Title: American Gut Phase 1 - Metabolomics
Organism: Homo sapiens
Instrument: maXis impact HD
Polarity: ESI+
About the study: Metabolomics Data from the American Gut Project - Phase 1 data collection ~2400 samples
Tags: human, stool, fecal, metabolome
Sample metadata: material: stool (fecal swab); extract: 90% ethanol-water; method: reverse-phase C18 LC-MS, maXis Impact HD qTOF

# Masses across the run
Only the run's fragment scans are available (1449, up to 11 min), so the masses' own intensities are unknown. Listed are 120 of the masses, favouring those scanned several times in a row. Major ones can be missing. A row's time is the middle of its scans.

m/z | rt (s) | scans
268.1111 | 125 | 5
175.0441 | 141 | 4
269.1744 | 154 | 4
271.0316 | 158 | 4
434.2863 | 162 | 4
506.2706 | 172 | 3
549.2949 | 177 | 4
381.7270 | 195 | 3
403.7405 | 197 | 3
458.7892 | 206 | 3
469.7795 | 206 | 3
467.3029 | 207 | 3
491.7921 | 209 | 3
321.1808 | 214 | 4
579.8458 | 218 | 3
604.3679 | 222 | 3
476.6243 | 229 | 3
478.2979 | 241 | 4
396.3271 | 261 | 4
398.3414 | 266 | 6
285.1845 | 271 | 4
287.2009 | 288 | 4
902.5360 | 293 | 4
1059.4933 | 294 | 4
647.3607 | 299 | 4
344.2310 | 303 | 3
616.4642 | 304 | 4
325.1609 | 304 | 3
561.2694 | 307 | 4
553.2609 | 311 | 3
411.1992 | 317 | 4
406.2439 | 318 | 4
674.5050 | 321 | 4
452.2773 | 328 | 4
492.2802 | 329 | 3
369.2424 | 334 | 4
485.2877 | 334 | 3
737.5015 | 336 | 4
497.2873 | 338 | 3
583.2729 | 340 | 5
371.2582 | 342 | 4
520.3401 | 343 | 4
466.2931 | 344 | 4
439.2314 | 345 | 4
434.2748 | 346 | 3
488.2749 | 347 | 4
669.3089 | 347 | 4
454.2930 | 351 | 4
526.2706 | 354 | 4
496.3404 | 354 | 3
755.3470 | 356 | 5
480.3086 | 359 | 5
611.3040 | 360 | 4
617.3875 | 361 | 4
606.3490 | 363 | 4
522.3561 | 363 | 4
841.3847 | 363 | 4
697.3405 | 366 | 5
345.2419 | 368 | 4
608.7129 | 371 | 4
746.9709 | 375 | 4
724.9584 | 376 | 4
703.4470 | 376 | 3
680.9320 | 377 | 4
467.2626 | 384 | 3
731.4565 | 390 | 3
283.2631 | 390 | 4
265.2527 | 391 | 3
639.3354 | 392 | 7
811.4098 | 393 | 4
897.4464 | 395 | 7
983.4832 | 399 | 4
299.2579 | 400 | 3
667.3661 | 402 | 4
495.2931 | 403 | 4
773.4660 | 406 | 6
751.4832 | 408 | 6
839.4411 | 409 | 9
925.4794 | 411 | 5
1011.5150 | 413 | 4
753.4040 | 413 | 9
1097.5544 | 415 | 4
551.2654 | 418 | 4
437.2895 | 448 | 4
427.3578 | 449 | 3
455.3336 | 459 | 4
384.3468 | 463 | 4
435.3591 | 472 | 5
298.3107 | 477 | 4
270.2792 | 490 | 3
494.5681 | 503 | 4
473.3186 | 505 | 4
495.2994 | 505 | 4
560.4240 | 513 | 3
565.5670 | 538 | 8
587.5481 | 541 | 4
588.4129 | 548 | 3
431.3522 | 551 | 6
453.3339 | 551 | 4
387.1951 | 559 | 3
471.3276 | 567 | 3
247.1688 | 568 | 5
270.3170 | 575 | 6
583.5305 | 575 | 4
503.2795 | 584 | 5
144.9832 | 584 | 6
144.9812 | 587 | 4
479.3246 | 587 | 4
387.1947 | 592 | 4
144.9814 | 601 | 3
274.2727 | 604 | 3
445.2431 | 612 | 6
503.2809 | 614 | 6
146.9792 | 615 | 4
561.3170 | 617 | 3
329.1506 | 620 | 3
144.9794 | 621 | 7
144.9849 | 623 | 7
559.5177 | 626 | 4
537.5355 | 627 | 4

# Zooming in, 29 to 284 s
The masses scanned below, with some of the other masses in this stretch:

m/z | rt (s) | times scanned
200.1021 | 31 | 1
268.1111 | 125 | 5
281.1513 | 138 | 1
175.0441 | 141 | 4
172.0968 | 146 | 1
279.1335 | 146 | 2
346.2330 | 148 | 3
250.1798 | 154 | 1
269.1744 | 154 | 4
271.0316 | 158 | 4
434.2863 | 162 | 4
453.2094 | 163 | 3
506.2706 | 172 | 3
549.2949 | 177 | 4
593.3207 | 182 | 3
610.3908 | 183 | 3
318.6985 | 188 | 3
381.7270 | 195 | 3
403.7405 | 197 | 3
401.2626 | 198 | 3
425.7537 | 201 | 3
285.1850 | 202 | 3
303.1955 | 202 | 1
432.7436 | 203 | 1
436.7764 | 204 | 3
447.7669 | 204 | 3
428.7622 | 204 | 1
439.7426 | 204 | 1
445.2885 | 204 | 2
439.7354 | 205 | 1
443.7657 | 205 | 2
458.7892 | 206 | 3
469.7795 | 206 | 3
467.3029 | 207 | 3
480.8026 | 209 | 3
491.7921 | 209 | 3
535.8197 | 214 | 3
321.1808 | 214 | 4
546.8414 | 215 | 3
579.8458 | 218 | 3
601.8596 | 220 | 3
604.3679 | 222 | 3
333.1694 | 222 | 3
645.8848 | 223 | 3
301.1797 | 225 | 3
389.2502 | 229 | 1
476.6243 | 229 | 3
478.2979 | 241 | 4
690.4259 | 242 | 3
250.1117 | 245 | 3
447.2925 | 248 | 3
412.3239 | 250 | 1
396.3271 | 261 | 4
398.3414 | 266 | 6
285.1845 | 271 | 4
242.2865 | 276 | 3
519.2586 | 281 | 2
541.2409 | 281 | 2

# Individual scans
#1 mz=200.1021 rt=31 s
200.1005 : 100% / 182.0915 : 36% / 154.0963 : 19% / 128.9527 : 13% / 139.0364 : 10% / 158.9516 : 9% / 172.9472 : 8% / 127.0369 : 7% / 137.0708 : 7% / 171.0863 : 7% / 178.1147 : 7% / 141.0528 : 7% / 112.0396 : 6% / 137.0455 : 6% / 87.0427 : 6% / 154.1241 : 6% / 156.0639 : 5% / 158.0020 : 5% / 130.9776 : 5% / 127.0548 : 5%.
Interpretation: Mass differences fit H2O to 182.0915, CH2O2 to 154.0963. Small ions: 171.0863 C6H11N4O2+, 112.0396 C5H6NO2+. No formula scored well. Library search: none.

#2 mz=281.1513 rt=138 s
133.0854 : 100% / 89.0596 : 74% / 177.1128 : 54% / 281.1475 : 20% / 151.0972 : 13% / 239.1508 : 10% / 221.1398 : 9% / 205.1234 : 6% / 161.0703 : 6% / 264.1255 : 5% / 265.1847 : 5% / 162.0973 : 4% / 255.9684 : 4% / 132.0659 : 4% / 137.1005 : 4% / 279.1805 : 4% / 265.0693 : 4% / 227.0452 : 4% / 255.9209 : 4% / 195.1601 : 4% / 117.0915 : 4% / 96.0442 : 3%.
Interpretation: Small ions: 89.0596 C4H9O2+. Often a marker: 89.0596 (polyethylene glycol unit); isomers are possible. Candidate ion formulas, none certain: C12H26O5P+, score 0.47. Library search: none.

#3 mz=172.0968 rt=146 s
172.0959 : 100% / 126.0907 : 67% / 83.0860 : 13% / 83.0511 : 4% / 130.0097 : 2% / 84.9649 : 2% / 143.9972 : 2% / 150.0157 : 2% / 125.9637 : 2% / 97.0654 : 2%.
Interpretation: C8H14NO3+; most likely C8H13NO3 as [M+H]+. No structure assigned.
Annotated peaks: 83.0860 C6H11+ (loss of C2H3NO3); 126.0907 C7H12NO+ (loss of CH2O2); 172.0959 C8H14NO3+ precursor
Ranked candidates for C8H13NO3 [M+H]+: Levetiracetam acid, CCC(C(=O)O)N1CCCC1=O: 7%; CC1(C)CC(=O)NC(C(=O)O)C1 (in silico): 3%; not listed: 90%

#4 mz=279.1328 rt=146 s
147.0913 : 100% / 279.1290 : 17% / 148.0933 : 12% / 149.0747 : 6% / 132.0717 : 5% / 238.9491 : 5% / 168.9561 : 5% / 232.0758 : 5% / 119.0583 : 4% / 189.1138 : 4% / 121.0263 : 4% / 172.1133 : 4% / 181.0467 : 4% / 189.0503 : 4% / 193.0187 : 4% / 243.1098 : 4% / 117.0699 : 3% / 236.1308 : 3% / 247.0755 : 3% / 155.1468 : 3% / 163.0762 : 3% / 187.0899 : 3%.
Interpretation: [M+H]+ of C14H18N2O4, probably alpha-ribazole, Cc1cc2ncn(C3OC(CO)C(O)C3O)c2cc1C. This scan alone may not settle the call.
Annotated peaks: 147.0913 C9H11N2+ from *n1cnc2cc(C)c(C)cc21
Ranked candidates for C14H18N2O4 [M+H]+: alpha-ribazole, Cc1cc2ncn(C3OC(CO)C(O)C3O)c2cc1C: 73%; not listed: 27%

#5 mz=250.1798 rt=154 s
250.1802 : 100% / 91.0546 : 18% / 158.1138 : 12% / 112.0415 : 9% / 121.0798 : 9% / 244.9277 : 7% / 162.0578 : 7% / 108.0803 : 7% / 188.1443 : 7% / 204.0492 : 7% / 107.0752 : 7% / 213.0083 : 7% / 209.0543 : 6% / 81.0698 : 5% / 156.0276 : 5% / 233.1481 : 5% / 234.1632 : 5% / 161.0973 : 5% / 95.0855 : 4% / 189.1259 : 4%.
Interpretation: C15H24NO2+; most likely C15H23NO2 as [M+H]+. No structure assigned.

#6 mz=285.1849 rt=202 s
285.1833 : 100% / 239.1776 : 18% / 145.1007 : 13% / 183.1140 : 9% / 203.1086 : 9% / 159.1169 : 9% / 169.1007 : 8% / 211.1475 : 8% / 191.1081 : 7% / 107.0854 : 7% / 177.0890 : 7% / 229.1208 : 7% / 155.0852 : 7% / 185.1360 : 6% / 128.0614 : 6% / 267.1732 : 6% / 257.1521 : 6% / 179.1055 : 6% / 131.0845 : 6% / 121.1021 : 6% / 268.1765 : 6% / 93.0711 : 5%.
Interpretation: The ion is C19H25O2+.
Annotated peaks: 107.0854 C8H11+ (loss of C11H14O2); 128.0614 C10H8+•; 131.0845 C10H11+ (loss of C9H14O2); 145.1007 C11H13+ (loss of C8H12O2); 155.0852 C12H11+ (loss of C7H14O2); 159.1169 C12H15+ (loss of C7H10O2); 169.1007 C13H13+ (loss of C6H12O2); 179.1055 C11H15O2+ (loss of C8H10); 211.1475 C16H19+ (loss of C3H6O2); 229.1208 C15H17O2+ (loss of C4H8); 239.1776 C18H23+ (loss of CH2O2); 257.1521 C17H21O2+ (loss of C2H4); 267.1732 C19H23O+ (loss of H2O); 285.1833 C19H25O2+ precursor

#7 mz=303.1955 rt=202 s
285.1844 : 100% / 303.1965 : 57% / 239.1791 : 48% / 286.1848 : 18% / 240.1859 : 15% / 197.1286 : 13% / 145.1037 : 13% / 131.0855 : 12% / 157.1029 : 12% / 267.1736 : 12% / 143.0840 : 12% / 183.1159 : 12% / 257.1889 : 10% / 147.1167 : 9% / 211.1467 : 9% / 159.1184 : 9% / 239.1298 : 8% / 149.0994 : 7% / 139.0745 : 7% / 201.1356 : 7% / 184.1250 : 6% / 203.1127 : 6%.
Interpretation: The ion is C19H27O3+.
Annotated peaks: 131.0855 C10H11+ (loss of C9H16O3); 139.0745 C8H11O2+ (loss of C11H16O); 147.1167 C11H15+ (loss of C8H12O3); 183.1159 C14H15+ (loss of C5H12O3); 211.1467 C16H19+ (loss of C3H8O3); 239.1791 C18H23+ (loss of CH2O2 + H2O); 240.1859 C18H24+•; 257.1889 C18H25O+ (loss of CH2O2); 267.1736 C19H23O+ (loss of 2 H2O); 285.1844 C19H25O2+ (loss of H2O); 303.1965 C19H27O3+ precursor

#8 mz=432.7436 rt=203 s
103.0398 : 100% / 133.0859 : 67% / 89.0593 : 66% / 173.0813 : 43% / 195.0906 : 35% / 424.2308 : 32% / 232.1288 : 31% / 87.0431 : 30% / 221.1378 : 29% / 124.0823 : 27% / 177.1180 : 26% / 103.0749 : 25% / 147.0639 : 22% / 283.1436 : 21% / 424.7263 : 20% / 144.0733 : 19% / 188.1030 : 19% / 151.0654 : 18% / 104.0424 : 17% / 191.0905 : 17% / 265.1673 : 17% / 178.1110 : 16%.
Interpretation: Small ions: 133.0859 C6H13O3+, 89.0593 C4H9O2+, 87.0431 C4H7O2+. Often a marker: 133.0859 (polyethylene glycol unit), 89.0593 (polyethylene glycol unit); isomers are possible. No formula scored well. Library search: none.

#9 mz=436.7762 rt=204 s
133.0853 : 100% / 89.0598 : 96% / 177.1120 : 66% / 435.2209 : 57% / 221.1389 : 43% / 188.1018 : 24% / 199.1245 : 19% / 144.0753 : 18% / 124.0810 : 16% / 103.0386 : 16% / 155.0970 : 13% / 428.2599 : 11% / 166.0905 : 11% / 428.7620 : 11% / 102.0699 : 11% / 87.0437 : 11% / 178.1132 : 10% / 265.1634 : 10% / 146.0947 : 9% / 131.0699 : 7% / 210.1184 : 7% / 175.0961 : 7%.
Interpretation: Small ions: 103.0386 C4H7O3+, 89.0598 C4H9O2+, 87.0437 C4H7O2+. Often a marker: 89.0598 (polyethylene glycol unit); isomers are possible. No formula scored well. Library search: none.

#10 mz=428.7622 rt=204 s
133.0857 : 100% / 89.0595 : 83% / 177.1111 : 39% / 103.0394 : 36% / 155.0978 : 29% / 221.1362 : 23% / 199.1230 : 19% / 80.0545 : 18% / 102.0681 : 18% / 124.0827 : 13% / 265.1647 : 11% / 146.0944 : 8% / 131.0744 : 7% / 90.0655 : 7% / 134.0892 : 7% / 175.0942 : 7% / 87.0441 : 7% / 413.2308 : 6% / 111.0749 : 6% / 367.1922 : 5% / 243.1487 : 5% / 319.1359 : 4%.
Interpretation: Small ions: 103.0394 C4H7O3+, 89.0595 C4H9O2+, 87.0441 C4H7O2+. Often a marker: 89.0595 (polyethylene glycol unit); isomers are possible. No formula scored well. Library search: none.

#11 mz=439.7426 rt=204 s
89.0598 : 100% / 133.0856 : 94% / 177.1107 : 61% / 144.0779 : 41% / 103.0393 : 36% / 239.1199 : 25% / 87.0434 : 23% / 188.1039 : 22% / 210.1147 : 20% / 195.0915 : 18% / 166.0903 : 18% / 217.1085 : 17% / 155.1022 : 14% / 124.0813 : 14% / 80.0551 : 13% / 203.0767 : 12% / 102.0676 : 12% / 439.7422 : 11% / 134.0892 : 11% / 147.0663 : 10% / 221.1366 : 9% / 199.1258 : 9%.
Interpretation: Small ions: 103.0393 C4H7O3+, 89.0598 C4H9O2+, 87.0434 C4H7O2+. Often a marker: 89.0598 (polyethylene glycol unit); isomers are possible. No formula scored well. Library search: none.

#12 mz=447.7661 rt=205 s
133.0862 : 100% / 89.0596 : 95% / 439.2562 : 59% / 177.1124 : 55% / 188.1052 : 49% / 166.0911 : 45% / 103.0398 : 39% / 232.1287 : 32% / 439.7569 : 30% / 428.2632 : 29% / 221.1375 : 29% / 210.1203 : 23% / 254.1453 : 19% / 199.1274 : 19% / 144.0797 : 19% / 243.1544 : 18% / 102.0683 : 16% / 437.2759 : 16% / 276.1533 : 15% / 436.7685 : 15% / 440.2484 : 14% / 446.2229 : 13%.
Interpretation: Small ions: 144.0797 C10H10N+, 133.0862 C6H13O3+, 89.0596 C4H9O2+. Often a marker: 133.0862 (polyethylene glycol unit), 89.0596 (polyethylene glycol unit); isomers are possible. No formula scored well. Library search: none.

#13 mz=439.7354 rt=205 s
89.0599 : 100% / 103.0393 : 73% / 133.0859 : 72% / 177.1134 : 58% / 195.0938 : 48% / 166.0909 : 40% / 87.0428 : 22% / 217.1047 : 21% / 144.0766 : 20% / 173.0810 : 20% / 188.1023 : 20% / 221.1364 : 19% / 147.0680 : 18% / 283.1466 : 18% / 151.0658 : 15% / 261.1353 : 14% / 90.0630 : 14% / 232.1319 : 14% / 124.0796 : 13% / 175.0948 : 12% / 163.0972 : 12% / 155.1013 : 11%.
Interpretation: Small ions: 133.0859 C6H13O3+, 103.0393 C4H7O3+, 89.0599 C4H9O2+. Often a marker: 133.0859 (polyethylene glycol unit), 89.0599 (polyethylene glycol unit); isomers are possible. No formula scored well. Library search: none.

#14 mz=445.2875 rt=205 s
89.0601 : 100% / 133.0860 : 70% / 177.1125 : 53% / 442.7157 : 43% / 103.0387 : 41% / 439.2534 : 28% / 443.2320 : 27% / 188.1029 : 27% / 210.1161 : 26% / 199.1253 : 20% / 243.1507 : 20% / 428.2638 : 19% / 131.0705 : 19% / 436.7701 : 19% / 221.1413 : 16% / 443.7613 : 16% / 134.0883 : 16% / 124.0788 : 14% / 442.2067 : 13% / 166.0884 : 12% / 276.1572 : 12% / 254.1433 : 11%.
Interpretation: Small ions: 133.0860 C6H13O3+, 131.0705 C6H11O3+, 103.0387 C4H7O3+, 89.0601 C4H9O2+. Often a marker: 133.0860 (polyethylene glycol unit), 89.0601 (polyethylene glycol unit); isomers are possible. No formula scored well. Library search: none.

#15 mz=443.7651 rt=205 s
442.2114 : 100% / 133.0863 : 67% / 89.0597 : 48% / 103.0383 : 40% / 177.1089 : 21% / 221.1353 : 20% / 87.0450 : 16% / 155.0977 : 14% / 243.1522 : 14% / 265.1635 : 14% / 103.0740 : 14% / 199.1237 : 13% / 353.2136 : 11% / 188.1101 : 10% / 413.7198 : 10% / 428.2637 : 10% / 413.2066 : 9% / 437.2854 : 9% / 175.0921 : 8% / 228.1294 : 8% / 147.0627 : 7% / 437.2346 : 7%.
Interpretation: Small ions: 133.0863 C6H13O3+, 103.0383 C4H7O3+, 89.0597 C4H9O2+. Often a marker: 133.0863 (polyethylene glycol unit), 89.0597 (polyethylene glycol unit); isomers are possible. No formula scored well. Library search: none.

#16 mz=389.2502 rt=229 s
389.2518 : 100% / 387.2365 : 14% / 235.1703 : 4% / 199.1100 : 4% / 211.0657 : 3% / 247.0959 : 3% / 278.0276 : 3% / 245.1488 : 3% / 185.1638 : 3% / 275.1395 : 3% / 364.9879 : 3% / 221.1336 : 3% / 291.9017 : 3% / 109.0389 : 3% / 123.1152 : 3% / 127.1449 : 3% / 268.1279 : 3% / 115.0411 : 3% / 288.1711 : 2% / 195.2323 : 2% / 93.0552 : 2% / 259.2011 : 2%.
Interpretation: Small ions: 109.0389 C5H5N2O+, 93.0552 C3H9O3+. No formula scored well. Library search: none.

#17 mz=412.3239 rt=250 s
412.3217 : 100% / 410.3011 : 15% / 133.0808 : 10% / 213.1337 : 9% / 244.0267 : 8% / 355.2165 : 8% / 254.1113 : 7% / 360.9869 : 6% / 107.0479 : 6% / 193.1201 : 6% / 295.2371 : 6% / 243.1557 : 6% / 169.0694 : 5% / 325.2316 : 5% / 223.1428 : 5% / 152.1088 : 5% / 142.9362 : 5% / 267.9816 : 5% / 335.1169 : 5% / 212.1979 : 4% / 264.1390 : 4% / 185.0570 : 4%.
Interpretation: Tentative composition C27H42NO2+. This scan alone may not settle the call.

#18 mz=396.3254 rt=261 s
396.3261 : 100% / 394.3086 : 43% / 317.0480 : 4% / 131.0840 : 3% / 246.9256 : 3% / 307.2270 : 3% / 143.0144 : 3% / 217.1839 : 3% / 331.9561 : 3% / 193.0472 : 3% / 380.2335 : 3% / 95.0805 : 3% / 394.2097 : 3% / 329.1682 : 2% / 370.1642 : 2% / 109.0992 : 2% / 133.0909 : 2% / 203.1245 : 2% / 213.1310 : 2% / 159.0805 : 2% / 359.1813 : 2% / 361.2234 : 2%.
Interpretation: Tentative composition C27H42NO+.

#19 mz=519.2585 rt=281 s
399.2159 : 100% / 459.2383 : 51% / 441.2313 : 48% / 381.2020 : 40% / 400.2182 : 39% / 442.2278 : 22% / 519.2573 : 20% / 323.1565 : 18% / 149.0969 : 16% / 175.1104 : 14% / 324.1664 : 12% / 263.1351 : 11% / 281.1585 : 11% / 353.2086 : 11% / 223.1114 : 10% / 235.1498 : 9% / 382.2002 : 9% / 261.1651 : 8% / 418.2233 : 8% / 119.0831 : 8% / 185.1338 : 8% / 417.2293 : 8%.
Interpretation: Tentative composition C28H39O9+. This scan alone may not settle the call.

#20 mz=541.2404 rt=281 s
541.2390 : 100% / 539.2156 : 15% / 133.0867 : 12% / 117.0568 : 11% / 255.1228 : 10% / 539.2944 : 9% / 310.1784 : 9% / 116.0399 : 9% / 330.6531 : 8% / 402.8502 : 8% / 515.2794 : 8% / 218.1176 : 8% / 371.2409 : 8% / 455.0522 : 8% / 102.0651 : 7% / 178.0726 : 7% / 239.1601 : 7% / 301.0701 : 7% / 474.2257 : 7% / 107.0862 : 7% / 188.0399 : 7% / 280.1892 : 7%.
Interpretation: Tentative composition C28H38NaO9+. Another ion of the same compound would help confirm this.

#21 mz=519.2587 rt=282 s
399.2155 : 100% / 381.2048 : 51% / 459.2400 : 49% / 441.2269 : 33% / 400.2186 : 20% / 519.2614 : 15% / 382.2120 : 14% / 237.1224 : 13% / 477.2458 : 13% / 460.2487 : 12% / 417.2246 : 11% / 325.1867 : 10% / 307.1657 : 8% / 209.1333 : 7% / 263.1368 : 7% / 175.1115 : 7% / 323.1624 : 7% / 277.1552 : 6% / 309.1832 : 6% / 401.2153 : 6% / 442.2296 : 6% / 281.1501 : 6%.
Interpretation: Tentative composition C28H39O9+.
Annotated peaks: 175.1115 C12H15O+; 209.1333 C16H17+; 309.1832 C21H25O2+; 323.1624 C21H23O3+ (loss of C7H16O6); 325.1867 C14H29O8+ (loss of C14H10O); 381.2048 C24H29O4+ (loss of C4H10O5); 382.2120 C24H30O4+•; 399.2155 C24H31O5+ (loss of C4H8O4); 401.2153 C20H33O8+ (loss of C8H6O); 417.2246 C24H33O6+ (loss of C4H6O3); 441.2269 C26H33O6+ (loss of C2H6O3); 477.2458 C26H37O8+ (loss of C2H2O); 519.2614 C28H39O9+ precursor

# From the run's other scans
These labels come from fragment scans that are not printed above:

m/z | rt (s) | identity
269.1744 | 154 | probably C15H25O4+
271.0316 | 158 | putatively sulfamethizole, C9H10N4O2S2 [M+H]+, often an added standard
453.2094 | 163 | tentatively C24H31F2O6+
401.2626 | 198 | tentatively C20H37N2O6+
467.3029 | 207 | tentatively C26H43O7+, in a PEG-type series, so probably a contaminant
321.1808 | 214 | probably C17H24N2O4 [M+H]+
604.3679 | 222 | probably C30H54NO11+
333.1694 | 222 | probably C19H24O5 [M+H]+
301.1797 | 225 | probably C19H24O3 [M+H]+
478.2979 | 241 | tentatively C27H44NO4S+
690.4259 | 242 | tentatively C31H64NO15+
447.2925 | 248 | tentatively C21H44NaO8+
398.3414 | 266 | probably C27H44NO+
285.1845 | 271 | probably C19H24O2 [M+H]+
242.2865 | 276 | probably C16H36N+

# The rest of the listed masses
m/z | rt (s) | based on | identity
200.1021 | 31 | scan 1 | unknown
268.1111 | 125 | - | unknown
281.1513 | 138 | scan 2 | unknown
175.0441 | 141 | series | probably a PEG-type polymer or detergent, in a series 44.026 Da apart in neutral mass
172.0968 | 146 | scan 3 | probably C8H13NO3 [M+H]+
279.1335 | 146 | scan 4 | likely alpha-ribazole, C14H18N2O4 [M+H]+
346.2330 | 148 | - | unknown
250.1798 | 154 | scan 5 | probably C15H23NO2 [M+H]+
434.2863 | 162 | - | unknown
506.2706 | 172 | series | probably a PEG-type polymer or detergent, in a series 44.026 Da apart in neutral mass
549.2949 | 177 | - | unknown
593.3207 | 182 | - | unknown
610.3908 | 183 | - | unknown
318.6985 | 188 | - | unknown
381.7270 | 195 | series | probably a PEG-type polymer or detergent, in a series 44.026 Da apart in neutral mass
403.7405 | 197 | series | probably a PEG-type polymer or detergent, in a series 44.026 Da apart in neutral mass
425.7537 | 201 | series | probably a PEG-type polymer or detergent, in a series 44.026 Da apart in neutral mass
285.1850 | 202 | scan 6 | C19H25O2+
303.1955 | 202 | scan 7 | C19H27O3+
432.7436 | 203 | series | probably a PEG-type polymer or detergent, in a series 44.026 Da apart in neutral mass
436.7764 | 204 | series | probably a PEG-type polymer or detergent, in a series 44.026 Da apart in neutral mass
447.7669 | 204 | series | probably a PEG-type polymer or detergent, in a series 44.026 Da apart in neutral mass
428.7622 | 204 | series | probably a PEG-type polymer or detergent, in a series 44.026 Da apart in neutral mass
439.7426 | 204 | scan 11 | unknown
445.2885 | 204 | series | probably a PEG-type polymer or detergent, in a series 44.026 Da apart in neutral mass
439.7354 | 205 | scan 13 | unknown
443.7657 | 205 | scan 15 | unknown
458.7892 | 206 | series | probably a PEG-type polymer or detergent, in a series 44.026 Da apart in neutral mass
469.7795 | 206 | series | probably a PEG-type polymer or detergent, in a series 44.026 Da apart in neutral mass
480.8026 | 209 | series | probably a PEG-type polymer or detergent, in a series 44.026 Da apart in neutral mass
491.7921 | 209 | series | probably a PEG-type polymer or detergent, in a series 44.026 Da apart in neutral mass
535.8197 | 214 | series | probably a PEG-type polymer or detergent, in a series 44.026 Da apart in neutral mass
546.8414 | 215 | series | probably a PEG-type polymer or detergent, in a series 44.026 Da apart in neutral mass
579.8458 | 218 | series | probably a PEG-type polymer or detergent, in a series 44.026 Da apart in neutral mass
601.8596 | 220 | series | probably a PEG-type polymer or detergent, in a series 44.026 Da apart in neutral mass
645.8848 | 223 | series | probably a PEG-type polymer or detergent, in a series 44.026 Da apart in neutral mass
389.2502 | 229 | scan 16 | unknown
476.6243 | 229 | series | probably a PEG-type polymer or detergent, in a series 44.026 Da apart in neutral mass
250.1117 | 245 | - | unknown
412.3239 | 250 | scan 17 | tentatively C27H42NO2+
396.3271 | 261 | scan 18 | tentatively C27H42NO+
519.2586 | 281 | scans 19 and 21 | tentatively C28H39O9+
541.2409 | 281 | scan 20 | tentatively C28H38NaO9+